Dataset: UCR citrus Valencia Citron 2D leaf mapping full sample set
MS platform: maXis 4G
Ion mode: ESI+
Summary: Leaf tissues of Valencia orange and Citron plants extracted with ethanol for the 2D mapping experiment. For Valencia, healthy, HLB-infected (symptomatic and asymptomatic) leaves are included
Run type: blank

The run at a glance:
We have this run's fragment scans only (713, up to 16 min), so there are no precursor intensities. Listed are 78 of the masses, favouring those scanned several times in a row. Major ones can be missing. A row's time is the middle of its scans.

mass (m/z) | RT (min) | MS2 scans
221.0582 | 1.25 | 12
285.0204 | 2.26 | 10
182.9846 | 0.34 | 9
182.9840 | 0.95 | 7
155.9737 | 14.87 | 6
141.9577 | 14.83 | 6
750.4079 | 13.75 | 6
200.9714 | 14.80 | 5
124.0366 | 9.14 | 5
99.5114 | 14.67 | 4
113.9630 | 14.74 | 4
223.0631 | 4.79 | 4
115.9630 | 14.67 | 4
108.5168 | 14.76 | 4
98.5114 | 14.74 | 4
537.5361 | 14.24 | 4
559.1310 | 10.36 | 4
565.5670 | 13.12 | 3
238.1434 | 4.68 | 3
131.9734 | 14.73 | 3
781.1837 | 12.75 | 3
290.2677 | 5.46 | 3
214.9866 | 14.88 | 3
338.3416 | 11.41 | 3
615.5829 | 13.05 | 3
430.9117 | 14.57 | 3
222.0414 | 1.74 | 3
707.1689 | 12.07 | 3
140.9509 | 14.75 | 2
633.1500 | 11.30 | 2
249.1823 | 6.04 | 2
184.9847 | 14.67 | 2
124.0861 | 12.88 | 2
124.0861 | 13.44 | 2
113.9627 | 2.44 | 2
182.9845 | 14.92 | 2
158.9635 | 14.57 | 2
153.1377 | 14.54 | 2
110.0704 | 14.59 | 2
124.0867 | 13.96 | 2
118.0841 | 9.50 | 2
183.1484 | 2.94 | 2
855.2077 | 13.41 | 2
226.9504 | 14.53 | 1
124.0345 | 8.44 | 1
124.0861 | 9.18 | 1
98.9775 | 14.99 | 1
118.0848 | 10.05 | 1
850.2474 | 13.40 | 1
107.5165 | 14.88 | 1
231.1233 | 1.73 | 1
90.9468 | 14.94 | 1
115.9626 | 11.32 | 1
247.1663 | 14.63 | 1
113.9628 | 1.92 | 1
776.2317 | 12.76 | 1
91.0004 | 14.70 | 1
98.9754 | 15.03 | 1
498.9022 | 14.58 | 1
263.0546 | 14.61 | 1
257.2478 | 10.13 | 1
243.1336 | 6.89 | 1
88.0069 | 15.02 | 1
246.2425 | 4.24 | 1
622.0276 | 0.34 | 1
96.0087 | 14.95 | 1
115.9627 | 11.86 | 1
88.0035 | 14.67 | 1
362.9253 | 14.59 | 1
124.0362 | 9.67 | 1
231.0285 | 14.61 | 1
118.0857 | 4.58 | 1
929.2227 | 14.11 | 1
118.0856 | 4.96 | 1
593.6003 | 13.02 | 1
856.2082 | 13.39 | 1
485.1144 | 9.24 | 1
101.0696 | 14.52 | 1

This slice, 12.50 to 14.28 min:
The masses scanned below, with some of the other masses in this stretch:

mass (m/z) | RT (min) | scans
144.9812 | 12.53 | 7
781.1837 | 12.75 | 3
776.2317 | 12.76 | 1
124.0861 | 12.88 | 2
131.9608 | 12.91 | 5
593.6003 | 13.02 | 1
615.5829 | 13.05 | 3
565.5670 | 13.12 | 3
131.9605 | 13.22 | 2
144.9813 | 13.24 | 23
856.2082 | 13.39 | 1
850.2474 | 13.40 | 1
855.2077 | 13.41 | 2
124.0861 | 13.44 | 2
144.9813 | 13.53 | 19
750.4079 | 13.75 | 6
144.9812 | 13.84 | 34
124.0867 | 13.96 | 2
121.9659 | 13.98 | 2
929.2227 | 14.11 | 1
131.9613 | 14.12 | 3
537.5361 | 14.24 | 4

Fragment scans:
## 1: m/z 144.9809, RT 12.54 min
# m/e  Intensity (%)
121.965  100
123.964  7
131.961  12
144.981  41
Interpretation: Likely inorganic or metal-containing ion. (p = 0.80)

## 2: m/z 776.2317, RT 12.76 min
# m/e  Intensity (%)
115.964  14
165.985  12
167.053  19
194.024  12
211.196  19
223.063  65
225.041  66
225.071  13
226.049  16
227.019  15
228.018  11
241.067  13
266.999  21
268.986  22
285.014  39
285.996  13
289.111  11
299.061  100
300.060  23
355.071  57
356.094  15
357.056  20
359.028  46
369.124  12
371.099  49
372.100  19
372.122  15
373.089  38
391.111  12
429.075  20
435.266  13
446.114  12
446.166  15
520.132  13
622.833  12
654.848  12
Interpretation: Likely siloxane background ion. A better scan would help confirm this. (p = 0.93)

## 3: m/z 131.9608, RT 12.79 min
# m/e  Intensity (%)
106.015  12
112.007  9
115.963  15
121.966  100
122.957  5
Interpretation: Likely inorganic or metal-containing ion. A better scan would help confirm this. (p = 0.70)

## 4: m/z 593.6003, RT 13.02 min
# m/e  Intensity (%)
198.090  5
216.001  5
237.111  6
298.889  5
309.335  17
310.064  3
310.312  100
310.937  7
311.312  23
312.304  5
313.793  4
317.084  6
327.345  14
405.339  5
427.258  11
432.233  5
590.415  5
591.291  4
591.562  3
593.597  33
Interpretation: Ion formula probably C38H77N2O2+. (p = 0.51).
Ranked candidates for C38H76N2O2 [M+H]+: CCCCCCCCCCCCCCCCCC(=O)NCCNC(=O)CCCCCCCCCCCCCCCCC 0.44; something else 0.56
Peak assignments: m/z 593.597 C38H77N2O2+ precursor; m/z 310.312 C20H40NO+

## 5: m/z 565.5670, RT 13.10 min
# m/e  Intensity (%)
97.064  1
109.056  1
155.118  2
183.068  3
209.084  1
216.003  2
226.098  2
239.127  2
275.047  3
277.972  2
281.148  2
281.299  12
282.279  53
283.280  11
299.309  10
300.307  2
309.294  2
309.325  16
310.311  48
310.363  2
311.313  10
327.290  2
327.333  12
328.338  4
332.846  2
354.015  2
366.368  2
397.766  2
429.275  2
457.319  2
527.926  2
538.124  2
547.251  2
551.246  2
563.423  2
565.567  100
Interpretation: [M+H]+ of C36H72N2O2; probably N-[2-(hexadecanoylamino)ethyl]octadecanamide, CCCCCCCCCCCCCCCCCC(=O)NCCNC(=O)CCCCCCCCCCCCCCC or a near isomer. (p = 0.74). Likely class: Fatty Acyls. A better scan would help confirm this.
Peak assignments: m/z 565.567 C36H73N2O2+ precursor; m/z 310.311 C20H40NO+; m/z 309.325 C20H41N2+; m/z 282.279 C18H36NO+

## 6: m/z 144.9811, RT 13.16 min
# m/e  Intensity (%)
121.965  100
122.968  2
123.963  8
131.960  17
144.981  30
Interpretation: Likely inorganic or metal-containing ion. (p = 0.80)

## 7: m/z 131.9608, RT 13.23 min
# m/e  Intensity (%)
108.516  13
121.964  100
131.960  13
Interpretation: Likely inorganic or metal-containing ion. A better scan would help confirm this. (p = 0.57)

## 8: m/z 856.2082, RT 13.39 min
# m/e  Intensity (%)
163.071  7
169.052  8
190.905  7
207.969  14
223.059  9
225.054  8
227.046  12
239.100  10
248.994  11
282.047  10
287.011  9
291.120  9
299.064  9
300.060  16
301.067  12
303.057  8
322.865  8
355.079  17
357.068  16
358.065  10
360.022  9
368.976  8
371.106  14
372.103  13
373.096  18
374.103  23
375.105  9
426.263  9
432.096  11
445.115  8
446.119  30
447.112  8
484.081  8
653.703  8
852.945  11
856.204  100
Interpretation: Ion formula probably C42H40NaO18+. What was isolated is the M+1 isotope of that ion. (p = 0.60)

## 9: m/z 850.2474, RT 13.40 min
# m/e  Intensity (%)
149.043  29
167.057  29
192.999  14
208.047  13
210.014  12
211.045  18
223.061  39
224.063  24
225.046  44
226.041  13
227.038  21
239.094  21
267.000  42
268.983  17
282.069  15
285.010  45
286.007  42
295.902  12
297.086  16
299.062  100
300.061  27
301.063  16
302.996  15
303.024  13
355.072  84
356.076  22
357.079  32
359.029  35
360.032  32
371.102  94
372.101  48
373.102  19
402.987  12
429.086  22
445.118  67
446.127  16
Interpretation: Likely siloxane background ion. A better scan would help confirm this. (p = 0.93)

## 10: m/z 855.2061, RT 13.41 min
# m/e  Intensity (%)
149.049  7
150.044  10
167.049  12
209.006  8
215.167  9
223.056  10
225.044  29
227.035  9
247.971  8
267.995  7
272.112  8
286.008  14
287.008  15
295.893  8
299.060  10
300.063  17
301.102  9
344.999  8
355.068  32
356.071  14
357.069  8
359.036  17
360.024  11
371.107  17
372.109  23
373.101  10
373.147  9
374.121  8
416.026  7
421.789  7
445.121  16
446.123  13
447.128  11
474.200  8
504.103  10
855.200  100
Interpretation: Ion formula probably C42H40NaO18+. A better scan would help confirm this. (p = 0.76).
Peak assignments: m/z 855.200 C42H40NaO18+ precursor; m/z 299.060 C9H15O11+; m/z 227.035 C13H7O4+; m/z 223.056 C9H12NaO5+; m/z 167.049 C12H7O+

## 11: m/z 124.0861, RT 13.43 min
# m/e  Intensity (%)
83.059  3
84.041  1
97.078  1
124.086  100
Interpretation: Ion formula probably C6H10N3+. (p = 0.54).
Peak assignments: m/z 124.086 C6H10N3+ precursor; m/z 83.059 C4H7N2+

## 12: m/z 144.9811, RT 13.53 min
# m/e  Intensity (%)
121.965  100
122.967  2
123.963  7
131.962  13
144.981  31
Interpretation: Likely inorganic or metal-containing ion. (p = 0.80)

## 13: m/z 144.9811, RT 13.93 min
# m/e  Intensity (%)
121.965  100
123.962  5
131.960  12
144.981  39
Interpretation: Likely inorganic or metal-containing ion. (p = 0.80)

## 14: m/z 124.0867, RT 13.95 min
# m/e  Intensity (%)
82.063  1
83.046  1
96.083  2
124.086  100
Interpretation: Ion formula C6H10N3+; adduct and structure open. A better scan would help confirm this.

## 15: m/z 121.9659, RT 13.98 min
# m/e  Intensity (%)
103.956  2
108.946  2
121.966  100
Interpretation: Likely inorganic or metal-containing ion. A better scan would help confirm this. (p = 0.72)

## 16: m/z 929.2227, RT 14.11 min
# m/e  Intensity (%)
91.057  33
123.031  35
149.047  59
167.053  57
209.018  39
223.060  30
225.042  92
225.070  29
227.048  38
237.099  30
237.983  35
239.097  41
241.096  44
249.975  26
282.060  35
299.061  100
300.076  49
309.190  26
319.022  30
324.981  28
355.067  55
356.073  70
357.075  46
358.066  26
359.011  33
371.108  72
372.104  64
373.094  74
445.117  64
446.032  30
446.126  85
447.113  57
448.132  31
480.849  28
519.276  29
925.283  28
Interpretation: Likely siloxane background ion. A better scan would help confirm this. (p = 0.93)

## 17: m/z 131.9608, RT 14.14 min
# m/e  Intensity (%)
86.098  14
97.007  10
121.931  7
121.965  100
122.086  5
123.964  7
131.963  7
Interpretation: Likely inorganic or metal-containing ion. A better scan would help confirm this. (p = 0.64)

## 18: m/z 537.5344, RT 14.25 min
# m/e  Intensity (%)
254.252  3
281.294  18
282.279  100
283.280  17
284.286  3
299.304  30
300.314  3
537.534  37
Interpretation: Tentatively N-[2-(hexadecanoylamino)ethyl]hexadecanamide, CCCCCCCCCCCCCCCC(=O)NCCNC(=O)CCCCCCCCCCCCCCC or a related isomer (C34H68N2O2, [M+H]+). (p = 0.68). Likely class: Fatty Acyls.
Peak assignments: m/z 537.534 C34H69N2O2+ precursor; m/z 299.304 C18H39N2O+; m/z 282.279 C18H36NO+; m/z 281.294 C18H37N2+

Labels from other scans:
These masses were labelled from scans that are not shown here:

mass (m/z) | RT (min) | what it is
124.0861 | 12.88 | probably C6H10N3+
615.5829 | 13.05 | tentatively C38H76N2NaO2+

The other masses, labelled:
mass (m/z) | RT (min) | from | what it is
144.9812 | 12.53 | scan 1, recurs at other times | probably an inorganic or metal-containing ion (perhaps background, or a peak's tail)
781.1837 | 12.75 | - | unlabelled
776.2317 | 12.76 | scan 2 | probably a siloxane background ion
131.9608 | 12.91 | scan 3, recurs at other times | probably an inorganic or metal-containing ion (perhaps background, or a peak's tail)
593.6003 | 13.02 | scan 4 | tentatively C38H77N2O2+
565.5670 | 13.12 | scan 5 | likely N-[2-(hexadecanoylamino)ethyl]octadecanamide or an isomer, C36H72N2O2 [M+H]+, usually a lab contaminant
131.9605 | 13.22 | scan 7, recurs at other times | probably an inorganic or metal-containing ion (perhaps background, or a peak's tail)
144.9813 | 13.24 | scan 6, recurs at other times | probably an inorganic or metal-containing ion (perhaps background, or a peak's tail)
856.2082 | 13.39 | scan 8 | perhaps an isotope peak of C42H40NaO18+
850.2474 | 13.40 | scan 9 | probably a siloxane background ion
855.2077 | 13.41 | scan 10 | tentatively C42H40NaO18+
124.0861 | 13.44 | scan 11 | tentatively C6H10N3+
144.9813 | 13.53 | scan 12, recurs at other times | probably an inorganic or metal-containing ion (perhaps background, or a peak's tail)
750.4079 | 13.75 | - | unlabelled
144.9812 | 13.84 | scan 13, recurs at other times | probably an inorganic or metal-containing ion (perhaps background, or a peak's tail)
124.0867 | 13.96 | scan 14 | probably C6H10N3+
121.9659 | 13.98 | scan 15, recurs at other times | probably an inorganic or metal-containing ion (perhaps background, or a peak's tail)
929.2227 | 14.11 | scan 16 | probably a siloxane background ion
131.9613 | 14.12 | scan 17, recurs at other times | probably an inorganic or metal-containing ion (perhaps background, or a peak's tail)
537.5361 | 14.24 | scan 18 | tentatively N-[2-(hexadecanoylamino)ethyl]hexadecanamide or an isomer, C34H68N2O2 [M+H]+, usually a lab contaminant